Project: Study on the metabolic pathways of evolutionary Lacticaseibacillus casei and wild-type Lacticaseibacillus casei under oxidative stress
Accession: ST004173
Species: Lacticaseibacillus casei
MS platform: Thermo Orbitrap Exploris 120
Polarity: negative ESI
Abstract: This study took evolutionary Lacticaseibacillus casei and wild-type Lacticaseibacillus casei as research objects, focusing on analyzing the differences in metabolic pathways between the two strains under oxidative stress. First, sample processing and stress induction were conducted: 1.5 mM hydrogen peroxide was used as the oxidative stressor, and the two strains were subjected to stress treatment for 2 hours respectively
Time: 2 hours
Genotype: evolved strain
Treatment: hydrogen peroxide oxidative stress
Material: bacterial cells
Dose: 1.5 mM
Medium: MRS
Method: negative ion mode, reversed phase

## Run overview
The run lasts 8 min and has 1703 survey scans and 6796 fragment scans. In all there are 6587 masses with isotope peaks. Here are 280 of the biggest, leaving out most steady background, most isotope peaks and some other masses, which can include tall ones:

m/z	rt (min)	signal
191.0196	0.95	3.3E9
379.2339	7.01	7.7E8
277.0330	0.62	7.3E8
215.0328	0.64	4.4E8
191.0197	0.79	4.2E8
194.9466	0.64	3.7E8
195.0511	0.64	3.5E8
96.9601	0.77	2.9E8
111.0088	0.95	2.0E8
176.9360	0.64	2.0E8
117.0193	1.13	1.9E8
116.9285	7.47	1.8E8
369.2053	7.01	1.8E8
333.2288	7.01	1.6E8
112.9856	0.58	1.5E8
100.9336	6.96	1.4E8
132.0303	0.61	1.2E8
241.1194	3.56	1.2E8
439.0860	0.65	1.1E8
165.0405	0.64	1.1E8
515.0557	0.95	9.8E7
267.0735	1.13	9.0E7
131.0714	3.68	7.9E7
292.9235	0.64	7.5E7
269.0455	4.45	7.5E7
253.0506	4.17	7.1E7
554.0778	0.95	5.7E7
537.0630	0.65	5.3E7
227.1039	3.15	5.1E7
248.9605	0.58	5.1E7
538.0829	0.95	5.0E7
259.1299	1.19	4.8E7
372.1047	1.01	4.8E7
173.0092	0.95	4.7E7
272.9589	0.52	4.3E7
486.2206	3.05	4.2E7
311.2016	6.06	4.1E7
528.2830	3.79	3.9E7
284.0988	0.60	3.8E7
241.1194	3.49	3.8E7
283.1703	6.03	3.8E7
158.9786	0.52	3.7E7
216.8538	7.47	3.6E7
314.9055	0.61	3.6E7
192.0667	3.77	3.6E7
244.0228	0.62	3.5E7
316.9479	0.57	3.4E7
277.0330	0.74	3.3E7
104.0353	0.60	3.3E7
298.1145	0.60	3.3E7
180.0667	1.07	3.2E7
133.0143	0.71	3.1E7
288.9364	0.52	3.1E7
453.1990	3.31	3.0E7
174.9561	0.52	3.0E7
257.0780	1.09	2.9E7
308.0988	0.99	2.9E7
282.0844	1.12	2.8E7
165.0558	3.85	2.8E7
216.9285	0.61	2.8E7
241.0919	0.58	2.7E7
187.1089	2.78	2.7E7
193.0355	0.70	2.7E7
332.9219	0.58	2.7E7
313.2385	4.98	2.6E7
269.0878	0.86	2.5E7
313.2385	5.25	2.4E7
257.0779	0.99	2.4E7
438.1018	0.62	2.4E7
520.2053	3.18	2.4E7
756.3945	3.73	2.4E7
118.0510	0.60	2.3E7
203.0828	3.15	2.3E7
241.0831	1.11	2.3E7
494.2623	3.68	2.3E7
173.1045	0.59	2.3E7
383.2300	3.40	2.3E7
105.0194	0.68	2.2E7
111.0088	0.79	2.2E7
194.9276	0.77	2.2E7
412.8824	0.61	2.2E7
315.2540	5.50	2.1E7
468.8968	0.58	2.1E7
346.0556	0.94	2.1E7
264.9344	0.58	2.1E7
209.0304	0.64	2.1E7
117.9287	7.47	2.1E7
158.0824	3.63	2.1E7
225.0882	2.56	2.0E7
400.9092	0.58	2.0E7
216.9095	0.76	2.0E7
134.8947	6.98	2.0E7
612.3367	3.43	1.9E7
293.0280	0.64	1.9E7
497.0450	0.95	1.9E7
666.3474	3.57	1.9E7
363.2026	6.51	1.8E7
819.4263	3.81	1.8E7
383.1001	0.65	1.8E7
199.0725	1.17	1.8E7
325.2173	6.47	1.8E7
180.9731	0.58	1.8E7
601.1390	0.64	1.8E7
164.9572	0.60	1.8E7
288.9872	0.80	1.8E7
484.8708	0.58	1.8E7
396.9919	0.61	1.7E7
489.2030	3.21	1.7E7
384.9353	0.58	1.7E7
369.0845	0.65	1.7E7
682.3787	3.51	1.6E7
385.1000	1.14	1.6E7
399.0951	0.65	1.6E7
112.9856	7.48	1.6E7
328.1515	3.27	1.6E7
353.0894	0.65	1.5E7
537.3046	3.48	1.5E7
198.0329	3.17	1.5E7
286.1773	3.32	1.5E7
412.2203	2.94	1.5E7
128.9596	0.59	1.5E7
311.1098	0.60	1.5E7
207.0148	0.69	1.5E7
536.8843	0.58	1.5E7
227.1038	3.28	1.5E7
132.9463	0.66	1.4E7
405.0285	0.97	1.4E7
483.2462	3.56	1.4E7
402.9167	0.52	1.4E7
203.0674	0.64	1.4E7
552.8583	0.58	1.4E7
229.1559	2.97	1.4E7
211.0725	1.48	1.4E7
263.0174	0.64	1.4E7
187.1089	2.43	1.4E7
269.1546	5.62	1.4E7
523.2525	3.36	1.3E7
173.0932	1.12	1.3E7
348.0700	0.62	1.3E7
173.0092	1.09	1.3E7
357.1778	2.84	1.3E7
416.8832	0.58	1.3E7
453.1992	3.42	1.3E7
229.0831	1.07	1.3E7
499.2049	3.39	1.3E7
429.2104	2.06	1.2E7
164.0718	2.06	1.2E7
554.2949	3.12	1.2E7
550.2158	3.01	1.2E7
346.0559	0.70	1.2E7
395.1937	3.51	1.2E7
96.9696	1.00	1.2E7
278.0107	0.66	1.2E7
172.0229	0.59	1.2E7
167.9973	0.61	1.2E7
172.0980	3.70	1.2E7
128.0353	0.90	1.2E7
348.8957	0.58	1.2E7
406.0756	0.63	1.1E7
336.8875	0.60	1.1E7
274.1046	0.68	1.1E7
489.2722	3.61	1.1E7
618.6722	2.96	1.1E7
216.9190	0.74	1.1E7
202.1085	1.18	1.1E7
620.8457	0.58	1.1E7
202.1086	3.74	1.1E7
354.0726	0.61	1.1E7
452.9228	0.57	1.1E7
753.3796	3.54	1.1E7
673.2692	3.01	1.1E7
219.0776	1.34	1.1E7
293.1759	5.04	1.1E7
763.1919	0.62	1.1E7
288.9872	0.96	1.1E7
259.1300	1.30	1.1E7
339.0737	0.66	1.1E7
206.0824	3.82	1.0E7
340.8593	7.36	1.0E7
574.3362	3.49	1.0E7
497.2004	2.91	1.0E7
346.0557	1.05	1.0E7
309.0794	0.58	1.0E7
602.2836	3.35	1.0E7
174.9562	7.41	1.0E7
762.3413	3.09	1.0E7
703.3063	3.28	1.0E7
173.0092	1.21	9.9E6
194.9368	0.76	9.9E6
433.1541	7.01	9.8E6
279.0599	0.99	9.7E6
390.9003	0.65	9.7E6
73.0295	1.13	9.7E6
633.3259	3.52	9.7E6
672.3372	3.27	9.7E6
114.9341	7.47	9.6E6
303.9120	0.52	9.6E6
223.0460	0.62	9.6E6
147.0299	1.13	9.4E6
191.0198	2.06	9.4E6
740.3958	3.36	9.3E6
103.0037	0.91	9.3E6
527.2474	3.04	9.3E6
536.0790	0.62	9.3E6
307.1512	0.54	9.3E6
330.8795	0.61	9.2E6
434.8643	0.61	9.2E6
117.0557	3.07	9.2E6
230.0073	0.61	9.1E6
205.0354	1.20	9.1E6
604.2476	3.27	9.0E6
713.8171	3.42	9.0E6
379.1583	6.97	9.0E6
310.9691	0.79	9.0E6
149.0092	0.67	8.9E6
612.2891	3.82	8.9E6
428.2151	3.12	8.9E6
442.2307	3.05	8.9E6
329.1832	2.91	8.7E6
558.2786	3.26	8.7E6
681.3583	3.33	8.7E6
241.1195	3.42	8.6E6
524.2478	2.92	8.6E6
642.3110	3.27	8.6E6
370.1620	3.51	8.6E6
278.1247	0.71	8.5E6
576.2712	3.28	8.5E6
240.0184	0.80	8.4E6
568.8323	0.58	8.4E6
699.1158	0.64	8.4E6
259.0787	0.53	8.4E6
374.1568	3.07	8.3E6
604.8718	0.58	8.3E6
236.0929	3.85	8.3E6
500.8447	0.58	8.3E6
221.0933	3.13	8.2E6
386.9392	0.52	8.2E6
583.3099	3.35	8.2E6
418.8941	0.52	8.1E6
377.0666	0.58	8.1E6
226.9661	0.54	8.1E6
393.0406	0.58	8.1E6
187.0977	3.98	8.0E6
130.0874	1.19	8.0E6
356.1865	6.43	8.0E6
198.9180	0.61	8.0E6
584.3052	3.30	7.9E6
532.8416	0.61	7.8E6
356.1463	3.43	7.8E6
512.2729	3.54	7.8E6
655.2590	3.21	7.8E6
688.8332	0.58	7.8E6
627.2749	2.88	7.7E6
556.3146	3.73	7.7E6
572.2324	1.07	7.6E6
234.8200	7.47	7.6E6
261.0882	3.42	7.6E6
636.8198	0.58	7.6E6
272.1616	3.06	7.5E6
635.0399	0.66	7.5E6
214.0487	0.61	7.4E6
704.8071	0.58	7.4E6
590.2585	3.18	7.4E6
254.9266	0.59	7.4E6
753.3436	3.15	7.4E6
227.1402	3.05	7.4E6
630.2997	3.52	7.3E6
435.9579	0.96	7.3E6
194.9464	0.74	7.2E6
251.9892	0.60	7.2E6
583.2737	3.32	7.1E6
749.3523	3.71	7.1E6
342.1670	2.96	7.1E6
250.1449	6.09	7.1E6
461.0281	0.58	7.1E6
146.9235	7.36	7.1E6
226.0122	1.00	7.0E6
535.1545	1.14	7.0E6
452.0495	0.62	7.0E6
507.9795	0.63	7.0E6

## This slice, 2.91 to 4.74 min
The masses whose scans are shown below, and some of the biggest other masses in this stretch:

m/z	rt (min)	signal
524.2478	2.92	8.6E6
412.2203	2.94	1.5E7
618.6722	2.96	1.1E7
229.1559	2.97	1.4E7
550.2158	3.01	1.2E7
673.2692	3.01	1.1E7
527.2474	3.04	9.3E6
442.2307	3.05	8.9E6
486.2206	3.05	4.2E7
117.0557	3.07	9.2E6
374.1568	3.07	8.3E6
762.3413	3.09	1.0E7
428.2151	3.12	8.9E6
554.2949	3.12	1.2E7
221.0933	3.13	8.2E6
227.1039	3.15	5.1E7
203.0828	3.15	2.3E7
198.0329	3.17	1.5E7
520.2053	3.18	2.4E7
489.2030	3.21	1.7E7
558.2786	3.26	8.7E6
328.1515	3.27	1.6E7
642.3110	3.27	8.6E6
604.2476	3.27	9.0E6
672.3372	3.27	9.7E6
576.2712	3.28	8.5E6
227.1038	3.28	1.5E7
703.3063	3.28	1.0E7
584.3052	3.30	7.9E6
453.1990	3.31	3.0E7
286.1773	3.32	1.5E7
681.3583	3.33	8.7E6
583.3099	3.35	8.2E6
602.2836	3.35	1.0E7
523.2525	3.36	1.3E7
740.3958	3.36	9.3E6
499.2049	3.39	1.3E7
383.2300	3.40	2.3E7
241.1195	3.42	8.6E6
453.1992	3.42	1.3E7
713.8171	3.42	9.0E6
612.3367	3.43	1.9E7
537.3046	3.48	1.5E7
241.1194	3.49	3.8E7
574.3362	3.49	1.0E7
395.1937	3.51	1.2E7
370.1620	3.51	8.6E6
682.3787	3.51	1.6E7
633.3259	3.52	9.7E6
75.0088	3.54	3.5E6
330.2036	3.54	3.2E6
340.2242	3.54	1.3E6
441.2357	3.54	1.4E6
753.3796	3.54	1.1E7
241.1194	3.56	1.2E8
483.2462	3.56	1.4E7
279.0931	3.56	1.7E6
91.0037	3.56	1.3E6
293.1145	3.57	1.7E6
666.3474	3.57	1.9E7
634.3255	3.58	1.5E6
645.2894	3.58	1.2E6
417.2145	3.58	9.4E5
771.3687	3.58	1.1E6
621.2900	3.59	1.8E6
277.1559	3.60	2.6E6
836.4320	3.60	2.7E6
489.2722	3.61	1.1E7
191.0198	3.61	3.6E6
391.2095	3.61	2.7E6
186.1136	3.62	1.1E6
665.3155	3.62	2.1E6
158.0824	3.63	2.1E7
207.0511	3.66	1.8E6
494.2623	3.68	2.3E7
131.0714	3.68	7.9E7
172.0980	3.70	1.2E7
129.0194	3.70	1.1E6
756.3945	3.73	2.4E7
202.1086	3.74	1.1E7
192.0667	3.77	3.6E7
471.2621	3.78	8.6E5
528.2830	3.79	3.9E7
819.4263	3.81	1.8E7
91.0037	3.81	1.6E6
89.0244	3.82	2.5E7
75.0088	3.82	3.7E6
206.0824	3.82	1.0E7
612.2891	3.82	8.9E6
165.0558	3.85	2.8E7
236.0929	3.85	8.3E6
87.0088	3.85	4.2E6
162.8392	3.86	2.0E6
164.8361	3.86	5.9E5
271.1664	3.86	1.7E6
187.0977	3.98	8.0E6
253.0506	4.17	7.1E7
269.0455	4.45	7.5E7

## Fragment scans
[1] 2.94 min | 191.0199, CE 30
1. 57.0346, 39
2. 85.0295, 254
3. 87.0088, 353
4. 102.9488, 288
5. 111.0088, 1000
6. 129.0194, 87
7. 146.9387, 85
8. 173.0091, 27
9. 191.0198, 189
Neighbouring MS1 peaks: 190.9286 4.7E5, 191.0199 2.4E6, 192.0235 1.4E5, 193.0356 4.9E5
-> C6H8O7, seen as [M-H]-. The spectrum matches Citric acid, O=C(O)CC(O)(CC(=O)O)C(=O)O (MSI level 2). Belongs to Organic acids and derivatives > Carboxylic acids and derivatives.
Peaks: 191.0198 precursor; 173.0091 C6H5O6- loss of H2O; 129.0194 C5H5O4- loss of CH2O3; 111.0088 C5H3O3- loss of CH4O4; 87.0088 C3H3O3-; 85.0295 C4H5O2-; 57.0346 C3H5O-

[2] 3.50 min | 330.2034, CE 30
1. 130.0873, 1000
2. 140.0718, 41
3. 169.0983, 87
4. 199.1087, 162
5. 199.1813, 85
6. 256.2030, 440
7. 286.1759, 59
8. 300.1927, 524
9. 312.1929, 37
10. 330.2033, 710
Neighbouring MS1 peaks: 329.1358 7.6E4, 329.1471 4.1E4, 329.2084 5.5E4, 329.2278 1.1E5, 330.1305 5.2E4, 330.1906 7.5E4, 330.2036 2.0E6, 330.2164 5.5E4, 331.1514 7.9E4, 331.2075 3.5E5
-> C15H28N3O5-; most likely C15H29N3O5 as [M-H]-. No structure assigned. Estimated probability 0.99. Class: Carboxylic acids and derivatives.
Candidates for C15H29N3O5 [M-H]-, with the chance of each: Ser-Leu-Leu, CC(C)CC(NC(=O)C(CC(C)C)NC(=O)C(N)CO)C(=O)O (6%); Ser-Ile-Leu, CCC(C)C(NC(=O)C(N)CO)C(=O)NC(CC(C)C)C(=O)O (5%); Ser-Ile-Ile, CCC(C)C(NC(=O)C(NC(=O)C(N)CO)C(C)CC)C(=O)O (4%); Ser-Leu-Ile, CCC(C)C(NC(=O)C(CC(C)C)NC(=O)C(N)CO)C(=O)O (4%); something else (81%)
Peaks: 330.2033 precursor; 300.1927 C14H26N3O4- loss of CH2O; 256.2030 C13H26N3O2- loss of C2H2O3; 199.1813 C11H23N2O-; 199.1087 C9H15N2O3-; 169.0983 C8H13N2O2-; 140.0718 C7H10NO2-; 130.0873 C6H12NO2-

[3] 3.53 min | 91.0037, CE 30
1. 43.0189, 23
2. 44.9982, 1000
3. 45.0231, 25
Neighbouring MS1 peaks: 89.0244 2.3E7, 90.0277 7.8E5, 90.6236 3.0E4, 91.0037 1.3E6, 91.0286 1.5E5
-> Composition C2H3O4-; not identified further. A better scan would help confirm this. Estimated probability 0.95.
Peaks: 44.9982 CHO2- loss of CH2O2

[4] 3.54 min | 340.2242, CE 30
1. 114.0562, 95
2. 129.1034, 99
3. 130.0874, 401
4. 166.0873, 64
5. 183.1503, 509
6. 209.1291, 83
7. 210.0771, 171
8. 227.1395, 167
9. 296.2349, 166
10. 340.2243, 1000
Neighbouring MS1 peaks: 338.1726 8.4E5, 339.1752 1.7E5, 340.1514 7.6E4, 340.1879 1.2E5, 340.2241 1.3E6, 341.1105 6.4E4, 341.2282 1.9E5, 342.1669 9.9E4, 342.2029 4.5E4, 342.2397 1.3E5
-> Ion formula probably C17H30N3O4-. This spectrum alone may not be enough to confirm it. Estimated probability 0.61.
Candidates for C17H31N3O4 [M-H]-, with the chance of each: diprotin A, CCC(C)C(N)C(=O)N1CCCC1C(=O)NC(C(=O)O)C(C)CC (7%); Leu-Pro-Ile, CCC(C)C(NC(=O)C1CCCN1C(=O)C(N)CC(C)C)C(=O)O (4%); something else (89%)
Peaks: 340.2243 precursor; 296.2349 C16H30N3O2- loss of CO2; 227.1395 C11H19N2O3-; 210.0771 C10H12NO4-; 209.1291 C11H17N2O2-; 183.1503 C10H19N2O-; 166.0873 C9H12NO2-; 130.0874 C6H12NO2-; 129.1034 C6H13N2O-; 114.0562 C5H8NO2-

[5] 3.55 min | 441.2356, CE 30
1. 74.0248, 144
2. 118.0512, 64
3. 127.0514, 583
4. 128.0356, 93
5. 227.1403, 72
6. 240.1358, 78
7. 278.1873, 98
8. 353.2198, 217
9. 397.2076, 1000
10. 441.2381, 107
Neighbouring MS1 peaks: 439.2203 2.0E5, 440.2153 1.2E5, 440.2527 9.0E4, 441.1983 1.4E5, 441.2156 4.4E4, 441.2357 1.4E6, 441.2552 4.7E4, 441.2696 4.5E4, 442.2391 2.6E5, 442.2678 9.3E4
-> C20H33N4O7-; most likely C20H34N4O7 as [M-H]-. No structure assigned.

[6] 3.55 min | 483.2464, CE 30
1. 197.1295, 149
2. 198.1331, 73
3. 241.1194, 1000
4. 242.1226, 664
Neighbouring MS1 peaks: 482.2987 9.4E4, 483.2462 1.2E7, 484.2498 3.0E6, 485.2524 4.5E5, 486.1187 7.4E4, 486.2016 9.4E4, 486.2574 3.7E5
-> Ion formula probably C22H35N4O8-. Estimated probability 0.88.
Peaks: 241.1194 C11H17N2O4-; 197.1295 C10H17N2O2-

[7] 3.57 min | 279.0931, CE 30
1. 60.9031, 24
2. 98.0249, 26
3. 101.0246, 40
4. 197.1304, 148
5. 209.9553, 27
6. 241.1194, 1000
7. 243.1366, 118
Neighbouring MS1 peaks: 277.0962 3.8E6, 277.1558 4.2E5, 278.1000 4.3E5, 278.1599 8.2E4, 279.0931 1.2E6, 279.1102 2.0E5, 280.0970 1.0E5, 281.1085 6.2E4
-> C11H18ClN2O4-; most likely C11H18N2O4 as [M+Cl]-. No structure assigned. The selected precursor is its M+2 isotope peak. Estimated probability 0.82.

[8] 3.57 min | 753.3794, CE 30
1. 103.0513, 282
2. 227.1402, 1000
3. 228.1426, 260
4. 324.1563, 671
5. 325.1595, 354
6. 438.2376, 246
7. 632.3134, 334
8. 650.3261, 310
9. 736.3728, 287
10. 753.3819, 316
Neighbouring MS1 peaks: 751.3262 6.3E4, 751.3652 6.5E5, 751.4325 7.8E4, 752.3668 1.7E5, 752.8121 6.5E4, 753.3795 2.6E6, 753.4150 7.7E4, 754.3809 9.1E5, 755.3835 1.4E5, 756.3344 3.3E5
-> C33H53N8O12-; most likely C33H54N8O12 as [M-H]-. No structure assigned. A better scan would help confirm this. Estimated probability 0.87.
Peaks: 753.3819 precursor; 650.3261 C25H46N8O12-•; 324.1563 C15H22N3O5-; 227.1402 C11H19N2O3-; 103.0513 C3H7N2O2-

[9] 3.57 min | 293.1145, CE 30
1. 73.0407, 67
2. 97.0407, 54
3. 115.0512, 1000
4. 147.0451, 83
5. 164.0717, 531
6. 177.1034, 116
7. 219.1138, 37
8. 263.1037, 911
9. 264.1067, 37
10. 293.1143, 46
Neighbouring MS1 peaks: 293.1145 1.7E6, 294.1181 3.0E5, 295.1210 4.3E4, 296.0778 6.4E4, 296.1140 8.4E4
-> Likely CC(=O)NC(CO)C(=O)NC(Cc1ccccc1)C(=O)O or a close isomer (C14H18N2O5, [M-H]-). Estimated probability 0.78. Class: Carboxylic acids and derivatives.
Peaks: 293.1143 precursor; 263.1037 C13H15N2O4- loss of CH2O; 177.1034 C10H13N2O-; 164.0717 C9H10NO2-; 147.0451 C9H7O2-; 115.0512 C4H7N2O2-; 97.0407 C4H5N2O-; 73.0407 C2H5N2O-

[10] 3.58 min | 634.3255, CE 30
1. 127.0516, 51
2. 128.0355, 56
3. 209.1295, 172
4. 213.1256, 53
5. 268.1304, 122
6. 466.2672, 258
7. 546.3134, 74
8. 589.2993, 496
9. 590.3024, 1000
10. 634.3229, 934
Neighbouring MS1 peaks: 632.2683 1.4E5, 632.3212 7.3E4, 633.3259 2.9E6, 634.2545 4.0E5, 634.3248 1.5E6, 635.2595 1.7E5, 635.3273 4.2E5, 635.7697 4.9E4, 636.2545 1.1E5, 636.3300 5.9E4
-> Composition C34H44N5O7-; not identified further. A better scan would help confirm this.

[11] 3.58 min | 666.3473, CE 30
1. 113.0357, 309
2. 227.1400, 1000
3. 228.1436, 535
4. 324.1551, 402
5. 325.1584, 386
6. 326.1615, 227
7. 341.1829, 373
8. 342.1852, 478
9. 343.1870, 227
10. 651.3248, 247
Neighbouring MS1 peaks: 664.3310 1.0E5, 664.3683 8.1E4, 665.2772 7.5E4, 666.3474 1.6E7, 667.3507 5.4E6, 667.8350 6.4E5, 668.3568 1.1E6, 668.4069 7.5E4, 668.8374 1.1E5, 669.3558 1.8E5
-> C30H48N7O10-; most likely C30H49N7O10 as [M-H]-. No structure assigned. A better scan would help confirm this. Estimated probability 0.92.
Peaks: 651.3248 C29H45N7O10-•; 342.1852 C22H22N4-•; 341.1829 C15H25N4O5-; 325.1584 C22H19N3-•; 324.1551 C13H20N6O4-•; 227.1400 C11H19N2O3-; 113.0357 C4H5N2O2-

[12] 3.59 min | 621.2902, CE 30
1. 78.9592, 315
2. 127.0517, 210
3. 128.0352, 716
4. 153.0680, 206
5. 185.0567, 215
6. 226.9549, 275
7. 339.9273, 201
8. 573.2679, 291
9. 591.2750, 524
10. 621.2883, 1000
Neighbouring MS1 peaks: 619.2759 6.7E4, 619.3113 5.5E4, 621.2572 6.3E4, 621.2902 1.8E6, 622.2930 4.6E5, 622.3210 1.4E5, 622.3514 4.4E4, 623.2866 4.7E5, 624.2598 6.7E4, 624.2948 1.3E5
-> Low-mass fragments fit 128.0352 C5H6NO3-, 127.0517 C5H7N2O2-.

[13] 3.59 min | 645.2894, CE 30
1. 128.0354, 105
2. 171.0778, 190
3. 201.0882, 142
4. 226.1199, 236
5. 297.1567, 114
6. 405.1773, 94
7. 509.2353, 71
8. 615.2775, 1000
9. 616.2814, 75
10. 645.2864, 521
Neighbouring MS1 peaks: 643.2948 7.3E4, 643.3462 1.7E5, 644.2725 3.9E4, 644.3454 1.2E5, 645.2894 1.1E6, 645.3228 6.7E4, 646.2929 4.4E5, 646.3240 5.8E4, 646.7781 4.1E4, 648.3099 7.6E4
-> C30H41N6O10-; most likely C30H42N6O10 as [M-H]-. No structure assigned. Estimated probability 0.83.
Candidates for C30H42N6O10 [M-H]-, with the chance of each: CC(NC(=O)C(NC(=O)C1CCC(=O)N1)C(C)C)C(=O)NC(Cc1ccc(O)cc1)C(=O)N1CCCC1C(=O)NC(CO)C(=O)O (in silico) (18%); something else (82%)
Peaks: 645.2864 precursor; 615.2775 C29H39N6O9- loss of CH2O; 509.2353 C22H33N6O8-; 297.1567 C13H21N4O4-; 226.1199 C10H16N3O3-; 201.0882 C8H13N2O4-; 171.0778 C7H11N2O3-; 128.0354 C5H6NO3-

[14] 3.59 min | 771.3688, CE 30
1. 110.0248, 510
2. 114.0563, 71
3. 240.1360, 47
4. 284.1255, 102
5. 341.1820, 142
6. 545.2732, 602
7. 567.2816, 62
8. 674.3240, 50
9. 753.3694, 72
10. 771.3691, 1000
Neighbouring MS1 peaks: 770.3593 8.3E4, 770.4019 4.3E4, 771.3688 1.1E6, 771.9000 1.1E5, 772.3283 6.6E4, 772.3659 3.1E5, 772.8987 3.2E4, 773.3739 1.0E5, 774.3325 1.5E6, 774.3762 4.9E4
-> Low-mass fragments fit 114.0563 C5H8NO2-, 110.0248 C5H4NO2-.

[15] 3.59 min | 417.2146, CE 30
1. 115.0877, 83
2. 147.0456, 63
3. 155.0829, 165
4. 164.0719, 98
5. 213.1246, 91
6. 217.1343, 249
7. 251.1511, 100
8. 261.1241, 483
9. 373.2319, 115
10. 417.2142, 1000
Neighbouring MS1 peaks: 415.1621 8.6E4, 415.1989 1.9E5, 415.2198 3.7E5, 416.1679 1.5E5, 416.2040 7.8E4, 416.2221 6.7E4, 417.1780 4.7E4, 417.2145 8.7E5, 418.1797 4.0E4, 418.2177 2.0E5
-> Ion formula probably C21H29N4O5-. Estimated probability 0.79.
Candidates for C21H30N4O5 [M-H]-, with the chance of each: CCCC(NC(=O)CN)C(=O)N1CCCC1C(=O)NC(Cc1ccccc1)C(=O)O (in silico) (7%); CC(C)C(NC(=O)CN)C(=O)N1CCCC1C(=O)NC(Cc1ccccc1)C(=O)O (in silico) (5%); CC(C)C(N)C(=O)NCC(=O)N1CCCC1C(=O)NC(Cc1ccccc1)C(=O)O (in silico) (4%); something else (84%)
Peaks: 417.2142 precursor; 261.1241 C14H17N2O3-; 251.1511 C12H19N4O2-; 217.1343 C13H17N2O-; 213.1246 C10H17N2O3-; 164.0719 C9H10NO2-; 155.0829 C7H11N2O2-; 147.0456 C9H7O2-; 115.0877 C5H11N2O-

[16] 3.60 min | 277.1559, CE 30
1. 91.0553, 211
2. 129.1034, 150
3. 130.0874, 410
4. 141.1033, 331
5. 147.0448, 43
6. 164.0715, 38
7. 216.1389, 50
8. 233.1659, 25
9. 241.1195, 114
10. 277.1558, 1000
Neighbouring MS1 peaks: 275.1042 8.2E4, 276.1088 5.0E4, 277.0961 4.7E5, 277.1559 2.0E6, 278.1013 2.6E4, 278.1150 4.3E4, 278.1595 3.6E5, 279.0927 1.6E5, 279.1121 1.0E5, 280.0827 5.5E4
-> Tentatively H-Phe-Leu-OH, CC(C)CC(NC(=O)C(N)Cc1ccccc1)C(=O)O or a related isomer (C15H22N2O3, [M-H]-). Estimated probability 0.65. Class: Carboxylic acids and derivatives.
Candidates for C15H22N2O3 [M-H]-, with the chance of each: H-Phe-Leu-OH, CC(C)CC(NC(=O)C(N)Cc1ccccc1)C(=O)O (17%); Phenylalanylisoleucine, CCC(C)C(NC(=O)C(N)Cc1ccccc1)C(=O)O (12%); something else (71%)
Peaks: 277.1558 precursor; 233.1659 C14H21N2O- loss of CO2; 216.1389 C14H18NO- loss of CH3NO2; 164.0715 C9H10NO2-; 147.0448 C9H7O2-; 141.1033 C7H13N2O-; 130.0874 C6H12NO2-; 129.1034 C6H13N2O-; 91.0553 C7H7-

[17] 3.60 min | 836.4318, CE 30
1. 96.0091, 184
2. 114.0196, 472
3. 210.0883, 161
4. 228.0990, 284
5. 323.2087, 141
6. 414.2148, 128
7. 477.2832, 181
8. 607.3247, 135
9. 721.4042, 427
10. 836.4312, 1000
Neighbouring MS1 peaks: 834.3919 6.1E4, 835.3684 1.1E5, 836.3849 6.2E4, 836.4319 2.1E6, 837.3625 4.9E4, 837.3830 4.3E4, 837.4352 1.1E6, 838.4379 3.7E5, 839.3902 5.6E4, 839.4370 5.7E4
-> Tentatively CCC(C)C(NC(=O)C1CCCN1C(=O)CNC(=O)C1CCCN1C(=O)C(Cc1ccccc1)NC(=O)C1CCCN1)C(=O)N1CCCC1C(=O)NC(CC(N)=O)C(=O)O or a related isomer (C41H59N9O10, [M-H]-). Estimated probability 0.51.
Candidates for C41H59N9O10 [M-H]-, with the chance of each: CCC(C)C(NC(=O)C1CCCN1C(=O)CNC(=O)C1CCCN1C(=O)C(Cc1ccccc1)NC(=O)C1CCCN1)C(=O)N1CCCC1C(=O)NC(CC(N)=O)C(=O)O (27%); CC(C)CC(NC(=O)C1CCCN1C(=O)CNC(=O)C1CCCN1C(=O)C(Cc1ccccc1)NC(=O)C1CCCN1)C(=O)N1CCCC1C(=O)NC(CC(N)=O)C(=O)O (in silico) (5%); something else (68%)
Peaks: 836.4312 precursor; 721.4042 C37H53N8O7-; 414.2148 C21H28N5O4-; 323.2087 C16H27N4O3-; 228.0990 C9H14N3O4-; 210.0883 C9H12N3O3-; 114.0196 C4H4NO3-; 96.0091 C4H2NO2-

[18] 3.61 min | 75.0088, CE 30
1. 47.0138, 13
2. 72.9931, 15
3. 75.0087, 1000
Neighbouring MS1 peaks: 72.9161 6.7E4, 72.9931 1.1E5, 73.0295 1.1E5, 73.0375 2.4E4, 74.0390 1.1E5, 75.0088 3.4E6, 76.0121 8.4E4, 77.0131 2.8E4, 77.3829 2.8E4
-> Composition C2H3O3-; not identified further. Possibly formed in the source.

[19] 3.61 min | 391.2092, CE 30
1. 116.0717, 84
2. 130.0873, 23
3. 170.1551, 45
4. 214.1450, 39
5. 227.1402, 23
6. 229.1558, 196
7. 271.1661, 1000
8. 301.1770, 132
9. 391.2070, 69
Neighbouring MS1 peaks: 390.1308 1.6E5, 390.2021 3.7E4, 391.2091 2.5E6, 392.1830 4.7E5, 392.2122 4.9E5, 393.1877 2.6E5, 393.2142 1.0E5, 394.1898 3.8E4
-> Mass differences fit C6H10O5 to 229.1558. Ranked ion formulas (unconfirmed): C17H31N2O8- 0.78. Under C17H31N2O8-: assigned ions: 301.1770 C14H25N2O5-, 271.1661 C13H23N2O4-, 229.1558 C11H21N2O3-, 170.1551 C10H20NO-, 116.0717 C5H10NO2-.

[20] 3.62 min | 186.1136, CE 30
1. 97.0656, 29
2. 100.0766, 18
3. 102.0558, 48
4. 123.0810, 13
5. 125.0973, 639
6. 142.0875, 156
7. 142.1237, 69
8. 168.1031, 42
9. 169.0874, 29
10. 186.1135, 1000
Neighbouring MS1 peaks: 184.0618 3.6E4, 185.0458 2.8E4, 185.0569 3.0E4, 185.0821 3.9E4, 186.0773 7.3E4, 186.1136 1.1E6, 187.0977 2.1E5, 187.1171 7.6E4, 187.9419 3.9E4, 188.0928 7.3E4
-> [M-H]- of C9H17NO3; best candidate, uncertain: 9-amino-9-oxononanoic acid, NC(=O)CCCCCCCC(=O)O. Estimated probability 0.59.
Candidates for C9H17NO3 [M-H]-, with the chance of each: 9-amino-9-oxononanoic acid, NC(=O)CCCCCCCC(=O)O (59%); 8-amino-2-methyl-8-oxooctanoic acid, CC(CCCCCC(N)=O)C(=O)O (4%); something else (37%)
Peaks: 186.1135 precursor; 169.0874 C9H13O3- loss of NH3; 168.1031 C9H14NO2- loss of H2O; 142.1237 C8H16NO- loss of CO2; 142.0875 C7H12NO2- loss of C2H4O; 125.0973 C8H13O- loss of CH3NO2; 102.0558 C4H8NO2- loss of C5H8O; 97.0656 C6H9O- loss of C3H7NO2

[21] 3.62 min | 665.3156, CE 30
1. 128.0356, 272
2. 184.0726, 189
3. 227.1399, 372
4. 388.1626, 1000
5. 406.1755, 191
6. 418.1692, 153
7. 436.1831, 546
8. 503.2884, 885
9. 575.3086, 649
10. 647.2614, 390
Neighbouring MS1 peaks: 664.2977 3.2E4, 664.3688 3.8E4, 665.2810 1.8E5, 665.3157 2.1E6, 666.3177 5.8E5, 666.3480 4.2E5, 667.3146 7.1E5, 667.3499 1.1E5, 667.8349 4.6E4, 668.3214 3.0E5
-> Ion formula probably C28H44F3N6O9-. This ion alone may not settle the call. Estimated probability 0.55.
Peaks: 575.3086 C26H44FN4O9- loss of C2F2N2; 436.1831 C19H26N5O7-; 388.1626 C18H23F3N2O4-•; 227.1399 C11H19N2O3-; 184.0726 C7H10N3O3-

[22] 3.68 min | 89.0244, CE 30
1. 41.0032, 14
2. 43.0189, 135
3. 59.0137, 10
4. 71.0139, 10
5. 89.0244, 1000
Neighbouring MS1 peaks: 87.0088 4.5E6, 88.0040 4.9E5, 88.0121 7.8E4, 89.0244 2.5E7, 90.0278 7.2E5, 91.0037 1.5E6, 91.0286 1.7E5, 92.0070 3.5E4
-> Composition C3H5O3-; not identified further. Estimated probability 1.00.
Peaks: 89.0244 precursor; 71.0139 C3H3O2- loss of H2O; 59.0137 C2H3O2- loss of CH2O; 43.0189 C2H3O- loss of CH2O2; 41.0032 C2HO- loss of CH4O2

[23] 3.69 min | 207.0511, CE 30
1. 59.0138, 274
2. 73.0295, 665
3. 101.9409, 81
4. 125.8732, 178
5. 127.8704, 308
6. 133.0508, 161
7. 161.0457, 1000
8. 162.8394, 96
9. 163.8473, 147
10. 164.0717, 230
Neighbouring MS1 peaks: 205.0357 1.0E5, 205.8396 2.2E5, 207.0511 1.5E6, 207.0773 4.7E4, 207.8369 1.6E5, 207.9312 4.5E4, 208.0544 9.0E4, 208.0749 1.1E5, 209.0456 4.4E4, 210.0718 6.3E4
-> Composition C7H11O7-; not identified further. Estimated probability 1.00.
Peaks: 161.0457 C6H9O5- loss of CH2O2; 133.0508 C5H9O4- loss of C2H2O3; 73.0295 C3H5O2-; 59.0138 C2H3O2-

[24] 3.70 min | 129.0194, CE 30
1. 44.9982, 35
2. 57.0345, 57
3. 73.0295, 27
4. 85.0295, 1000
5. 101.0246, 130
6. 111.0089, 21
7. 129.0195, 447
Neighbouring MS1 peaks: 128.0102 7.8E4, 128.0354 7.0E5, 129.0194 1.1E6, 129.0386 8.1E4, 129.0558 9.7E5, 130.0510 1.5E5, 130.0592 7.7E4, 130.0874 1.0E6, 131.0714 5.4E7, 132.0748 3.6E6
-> C5H5O4-; most likely C5H6O4 as [M-H]-. No structure assigned. Estimated probability 0.99.
Candidates for C5H6O4 [M-H]-, with the chance of each: Citraconic acid, CC(=CC(=O)O)C(=O)O (21%); 2-methyl-3,4-dioxobutanoic acid, CC(C(=O)O)C(=O)C=O (7%); O=C1CCC(C(=O)O)O1 (4%); 2,5-dioxopentanoic acid, O=CCCC(=O)C(=O)O (4%); something else (64%)
Peaks: 129.0195 precursor; 101.0246 C4H5O3- loss of CO; 85.0295 C4H5O2- loss of CO2; 57.0345 C3H5O- loss of C2O3

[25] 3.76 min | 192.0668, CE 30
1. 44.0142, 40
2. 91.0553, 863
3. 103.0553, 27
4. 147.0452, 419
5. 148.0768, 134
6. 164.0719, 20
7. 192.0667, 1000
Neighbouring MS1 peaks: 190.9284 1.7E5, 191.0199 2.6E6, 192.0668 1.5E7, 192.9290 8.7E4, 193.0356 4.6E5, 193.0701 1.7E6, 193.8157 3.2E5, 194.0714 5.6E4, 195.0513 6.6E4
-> Likely N-Formyl-phenylalanine, O=CNC(Cc1ccccc1)C(=O)O (C10H11NO3, [M-H]-). Estimated probability 0.78.
Candidates for C10H11NO3 [M-H]-, with the chance of each: N-Formyl-phenylalanine, O=CNC(Cc1ccccc1)C(=O)O (78%); something else (22%)
Peaks: 192.0667 precursor; 148.0768 C9H10NO- loss of CO2; 147.0452 C9H7O2- loss of CH3NO; 91.0553 C7H7- (*Cc1ccccc1); 44.0142 CH2NO-

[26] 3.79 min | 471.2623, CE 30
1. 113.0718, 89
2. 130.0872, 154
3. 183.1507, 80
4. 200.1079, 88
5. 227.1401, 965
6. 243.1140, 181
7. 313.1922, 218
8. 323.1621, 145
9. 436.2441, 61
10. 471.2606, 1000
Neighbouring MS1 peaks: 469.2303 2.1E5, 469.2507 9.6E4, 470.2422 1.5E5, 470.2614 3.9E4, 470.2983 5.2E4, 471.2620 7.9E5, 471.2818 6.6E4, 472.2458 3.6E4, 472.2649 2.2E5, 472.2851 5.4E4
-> Low-mass fragments fit 130.0872 C6H12NO2-, 113.0718 C5H9N2O-.

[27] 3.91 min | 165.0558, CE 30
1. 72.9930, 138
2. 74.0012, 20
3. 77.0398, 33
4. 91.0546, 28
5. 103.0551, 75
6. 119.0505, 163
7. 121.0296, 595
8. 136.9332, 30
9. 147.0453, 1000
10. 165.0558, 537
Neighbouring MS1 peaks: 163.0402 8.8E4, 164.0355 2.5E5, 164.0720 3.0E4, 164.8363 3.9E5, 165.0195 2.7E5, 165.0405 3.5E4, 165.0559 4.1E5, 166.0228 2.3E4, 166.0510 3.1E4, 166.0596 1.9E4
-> [M-H]- of C9H10O3. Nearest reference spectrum 3-phenyllactic acid, O=C(O)C(O)Cc1ccccc1; the fit is partial, so an isomer is as likely. Alternative with the same formula: Tropic acid (O=C(O)C(CO)c1ccccc1). Belongs to Phenylpropanoids and polyketides > Phenylpropanoic acids.
Peaks: 165.0558 precursor; 147.0453 C9H7O2- loss of H2O; 119.0505 C8H7O- loss of CH2O2; 103.0551 C8H7- loss of CH2O3; 91.0546 C7H7- loss of C2H2O3; 72.9930 C2HO3- loss of C7H8

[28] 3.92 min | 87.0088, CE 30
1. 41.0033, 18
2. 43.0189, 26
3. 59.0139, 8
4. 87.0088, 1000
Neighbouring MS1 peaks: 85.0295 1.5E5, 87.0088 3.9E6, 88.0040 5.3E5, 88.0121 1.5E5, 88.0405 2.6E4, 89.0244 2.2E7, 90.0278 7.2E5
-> Composition C3H3O3-; not identified further. Possibly formed in the source. Estimated probability 1.00.
Peaks: 87.0088 precursor; 59.0139 C2H3O2- loss of CO; 43.0189 C2H3O- loss of CO2; 41.0033 C2HO- loss of CH2O2

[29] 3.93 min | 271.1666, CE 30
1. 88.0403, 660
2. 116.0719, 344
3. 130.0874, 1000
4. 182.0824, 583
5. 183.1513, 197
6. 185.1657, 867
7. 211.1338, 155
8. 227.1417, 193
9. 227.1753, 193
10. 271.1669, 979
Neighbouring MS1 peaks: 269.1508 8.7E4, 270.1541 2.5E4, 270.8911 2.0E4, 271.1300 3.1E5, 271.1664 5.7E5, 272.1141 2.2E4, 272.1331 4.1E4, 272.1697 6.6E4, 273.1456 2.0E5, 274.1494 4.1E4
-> Composition C13H23N2O4-; not identified further. Estimated probability 1.00. Class: Carboxylic acids and derivatives.
Peaks: 271.1669 precursor; 211.1338 C12H19O3- loss of CH4N2O; 185.1657 C10H21N2O- loss of C3H2O3; 182.0824 C9H12NO3- loss of C4H11NO; 130.0874 C6H12NO2-; 116.0719 C5H10NO2-; 88.0403 C3H6NO2-

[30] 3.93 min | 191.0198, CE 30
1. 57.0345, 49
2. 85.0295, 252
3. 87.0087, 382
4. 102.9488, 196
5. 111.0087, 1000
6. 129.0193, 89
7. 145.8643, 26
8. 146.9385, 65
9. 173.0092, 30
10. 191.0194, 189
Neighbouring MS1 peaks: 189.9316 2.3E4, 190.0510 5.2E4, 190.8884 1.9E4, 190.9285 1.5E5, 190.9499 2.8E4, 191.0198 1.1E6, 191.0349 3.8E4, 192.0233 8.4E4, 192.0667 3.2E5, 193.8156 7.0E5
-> Putatively Citric acid (C6H8O7, [M-H]-): O=C(O)CC(O)(CC(=O)O)C(=O)O A positional isomer or stereoisomer could give the same spectrum. Belongs to Carboxylic acids and derivatives.
Peaks: 191.0194 precursor; 173.0092 C6H5O6- loss of H2O; 129.0193 C5H5O4- loss of CH2O3; 111.0087 C5H3O3- loss of CH4O4; 87.0087 C3H3O3-; 85.0295 C4H5O2-; 57.0345 C3H5O-

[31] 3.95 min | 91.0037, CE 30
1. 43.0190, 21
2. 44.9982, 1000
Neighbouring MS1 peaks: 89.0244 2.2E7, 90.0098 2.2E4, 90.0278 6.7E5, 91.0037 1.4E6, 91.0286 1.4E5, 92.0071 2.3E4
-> Composition C2H3O4-; not identified further. Estimated probability 0.94.
Peaks: 44.9982 CHO2- loss of CH2O2

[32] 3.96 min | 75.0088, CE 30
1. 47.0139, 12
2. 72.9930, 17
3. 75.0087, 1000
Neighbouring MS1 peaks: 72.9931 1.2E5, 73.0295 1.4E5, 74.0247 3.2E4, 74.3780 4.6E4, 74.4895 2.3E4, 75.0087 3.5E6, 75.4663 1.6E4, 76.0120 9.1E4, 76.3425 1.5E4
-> Composition C2H3O3-; not identified further. Possibly formed in the source.

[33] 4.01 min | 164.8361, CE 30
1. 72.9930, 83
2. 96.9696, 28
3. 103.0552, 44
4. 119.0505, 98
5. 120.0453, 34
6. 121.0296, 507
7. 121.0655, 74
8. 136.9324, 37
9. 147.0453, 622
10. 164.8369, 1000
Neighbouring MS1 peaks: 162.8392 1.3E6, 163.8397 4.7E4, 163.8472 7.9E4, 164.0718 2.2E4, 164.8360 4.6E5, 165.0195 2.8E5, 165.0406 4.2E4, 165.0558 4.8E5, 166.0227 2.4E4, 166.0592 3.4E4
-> No confident match or formula. The spectrum may be mixed.

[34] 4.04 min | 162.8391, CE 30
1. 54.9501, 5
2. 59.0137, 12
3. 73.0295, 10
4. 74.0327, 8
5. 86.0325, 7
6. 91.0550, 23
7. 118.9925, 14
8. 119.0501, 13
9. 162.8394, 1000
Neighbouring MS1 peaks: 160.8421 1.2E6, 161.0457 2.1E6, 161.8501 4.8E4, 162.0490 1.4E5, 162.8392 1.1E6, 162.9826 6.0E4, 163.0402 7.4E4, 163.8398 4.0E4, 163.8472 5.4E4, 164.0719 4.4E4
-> Unassigned.

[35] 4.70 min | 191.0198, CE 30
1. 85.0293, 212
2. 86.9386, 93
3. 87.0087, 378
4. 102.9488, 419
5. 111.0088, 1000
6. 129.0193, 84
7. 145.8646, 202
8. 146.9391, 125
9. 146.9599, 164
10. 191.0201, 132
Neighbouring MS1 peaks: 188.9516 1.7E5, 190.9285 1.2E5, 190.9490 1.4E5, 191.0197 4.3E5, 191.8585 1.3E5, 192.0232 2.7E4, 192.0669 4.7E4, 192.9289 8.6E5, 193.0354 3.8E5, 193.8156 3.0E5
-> [M-H]- of C6H8O7; best candidate, uncertain: Citric acid, O=C(O)CC(O)(CC(=O)O)C(=O)O. Estimated probability 0.56. Class: Carboxylic acids and derivatives.
Candidates for C6H8O7 [M-H]-, with the chance of each: Citric acid, O=C(O)CC(O)(CC(=O)O)C(=O)O (56%); something else (44%)
Peaks: 191.0201 precursor; 129.0193 C5H5O4- loss of CH2O3; 111.0088 C5H3O3- loss of CH4O4; 87.0087 C3H3O3-; 85.0293 C4H5O2-

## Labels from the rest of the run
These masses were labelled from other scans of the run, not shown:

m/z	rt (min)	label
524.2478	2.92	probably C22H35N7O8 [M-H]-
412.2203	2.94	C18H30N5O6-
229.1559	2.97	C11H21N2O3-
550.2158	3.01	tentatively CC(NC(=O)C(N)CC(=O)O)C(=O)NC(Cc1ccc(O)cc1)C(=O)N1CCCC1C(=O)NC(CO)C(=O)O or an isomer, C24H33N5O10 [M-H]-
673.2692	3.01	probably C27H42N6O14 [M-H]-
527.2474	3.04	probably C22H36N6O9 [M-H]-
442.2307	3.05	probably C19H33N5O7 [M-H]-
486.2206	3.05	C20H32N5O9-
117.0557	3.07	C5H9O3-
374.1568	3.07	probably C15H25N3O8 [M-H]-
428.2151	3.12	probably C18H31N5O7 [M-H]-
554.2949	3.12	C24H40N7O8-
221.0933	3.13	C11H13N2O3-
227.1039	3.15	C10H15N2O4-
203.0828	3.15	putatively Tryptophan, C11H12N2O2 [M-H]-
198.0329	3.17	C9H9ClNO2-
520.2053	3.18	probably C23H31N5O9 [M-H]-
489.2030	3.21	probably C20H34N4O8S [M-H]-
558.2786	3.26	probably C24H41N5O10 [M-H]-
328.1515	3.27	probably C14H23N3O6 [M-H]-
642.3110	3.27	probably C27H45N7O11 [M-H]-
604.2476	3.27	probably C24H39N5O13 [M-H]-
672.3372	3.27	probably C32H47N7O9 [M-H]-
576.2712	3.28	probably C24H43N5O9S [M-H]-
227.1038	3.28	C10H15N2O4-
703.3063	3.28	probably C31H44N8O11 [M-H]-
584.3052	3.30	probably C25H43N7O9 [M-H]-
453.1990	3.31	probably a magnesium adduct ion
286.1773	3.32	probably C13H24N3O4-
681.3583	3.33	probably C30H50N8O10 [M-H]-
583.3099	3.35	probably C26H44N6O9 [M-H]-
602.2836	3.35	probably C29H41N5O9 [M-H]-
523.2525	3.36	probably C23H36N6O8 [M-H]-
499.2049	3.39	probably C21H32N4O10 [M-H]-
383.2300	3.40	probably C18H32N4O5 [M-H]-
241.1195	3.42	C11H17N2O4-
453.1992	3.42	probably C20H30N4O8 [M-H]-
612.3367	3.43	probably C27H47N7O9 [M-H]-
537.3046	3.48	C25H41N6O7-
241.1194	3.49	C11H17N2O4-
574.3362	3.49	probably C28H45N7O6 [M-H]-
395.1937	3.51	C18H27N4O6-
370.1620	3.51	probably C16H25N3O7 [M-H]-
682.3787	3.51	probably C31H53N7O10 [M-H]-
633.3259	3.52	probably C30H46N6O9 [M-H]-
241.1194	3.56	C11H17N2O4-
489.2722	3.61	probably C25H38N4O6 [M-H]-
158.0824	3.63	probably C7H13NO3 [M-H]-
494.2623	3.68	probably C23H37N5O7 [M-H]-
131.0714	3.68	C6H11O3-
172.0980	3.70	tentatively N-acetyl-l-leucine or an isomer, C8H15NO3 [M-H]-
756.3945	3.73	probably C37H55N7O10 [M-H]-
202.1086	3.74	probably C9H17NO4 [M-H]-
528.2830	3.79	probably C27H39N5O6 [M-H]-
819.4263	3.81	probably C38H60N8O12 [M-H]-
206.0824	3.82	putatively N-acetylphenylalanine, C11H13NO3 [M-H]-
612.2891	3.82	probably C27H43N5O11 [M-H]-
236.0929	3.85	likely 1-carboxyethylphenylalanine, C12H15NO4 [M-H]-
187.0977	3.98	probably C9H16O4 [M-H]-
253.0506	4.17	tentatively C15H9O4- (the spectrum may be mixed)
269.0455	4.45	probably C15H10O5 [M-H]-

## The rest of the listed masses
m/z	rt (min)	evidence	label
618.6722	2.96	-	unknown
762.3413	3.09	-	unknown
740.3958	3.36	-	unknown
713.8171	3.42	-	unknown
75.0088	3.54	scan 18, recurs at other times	probably C2H3O3- (perhaps background, or a peak's tail)
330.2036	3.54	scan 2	probably C15H29N3O5 [M-H]-
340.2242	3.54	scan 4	tentatively C17H30N3O4-
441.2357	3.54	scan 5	probably C20H34N4O7 [M-H]-
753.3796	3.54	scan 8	probably C33H54N8O12 [M-H]-
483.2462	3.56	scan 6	tentatively C22H35N4O8-
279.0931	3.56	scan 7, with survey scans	probably an isotope peak of 277.0962
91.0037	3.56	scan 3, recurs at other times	probably C2H3O4- (perhaps background, or a peak's tail)
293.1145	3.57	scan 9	likely CC(=O)NC(CO)C(=O)NC(Cc1ccccc1)C(=O)O or an isomer, C14H18N2O5 [M-H]-
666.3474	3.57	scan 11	probably C30H49N7O10 [M-H]-
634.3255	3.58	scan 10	probably C34H44N5O7-
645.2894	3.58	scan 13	probably C30H42N6O10 [M-H]-
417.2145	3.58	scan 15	tentatively C21H29N4O5-
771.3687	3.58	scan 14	unknown
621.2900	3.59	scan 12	unknown
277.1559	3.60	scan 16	tentatively H-Phe-Leu-OH or an isomer, C15H22N2O3 [M-H]-
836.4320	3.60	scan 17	tentatively CCC(C)C(NC(=O)C1CCCN1C(=O)CNC(=O)C1CCCN1C(=O)C(Cc1ccccc1)NC(=O)C1CCCN1)C(=O)N1CCCC1C(=O)NC(CC(N)=O)C(=O)O or an isomer, C41H59N9O10 [M-H]-
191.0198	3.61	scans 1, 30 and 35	putatively Citric acid, C6H8O7 [M-H]-
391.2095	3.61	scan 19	unknown
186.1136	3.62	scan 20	tentatively 9-amino-9-oxononanoic acid, C9H17NO3 [M-H]-
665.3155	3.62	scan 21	tentatively C28H44F3N6O9-
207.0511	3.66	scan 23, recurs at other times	C7H11O7- (perhaps background, or a peak's tail)
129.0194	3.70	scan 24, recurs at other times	probably C5H6O4 [M-H]- (perhaps background, or a peak's tail)
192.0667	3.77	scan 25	likely N-Formyl-phenylalanine, C10H11NO3 [M-H]-
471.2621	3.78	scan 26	unknown
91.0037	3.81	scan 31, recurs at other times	C2H3O4- (perhaps background, or a peak's tail)
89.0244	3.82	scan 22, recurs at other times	C3H5O3- (perhaps background, or a peak's tail)
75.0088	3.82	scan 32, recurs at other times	probably C2H3O3- (perhaps background, or a peak's tail)
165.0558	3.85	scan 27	tentatively 3-phenyllactic acid or an isomer, C9H10O3 [M-H]-
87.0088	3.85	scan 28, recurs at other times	C3H3O3- (perhaps background, or a peak's tail)
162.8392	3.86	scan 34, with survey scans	probably an isotope peak of 160.8421
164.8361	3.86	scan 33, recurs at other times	unknown (perhaps background, or a peak's tail)
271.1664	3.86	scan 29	C13H23N2O4-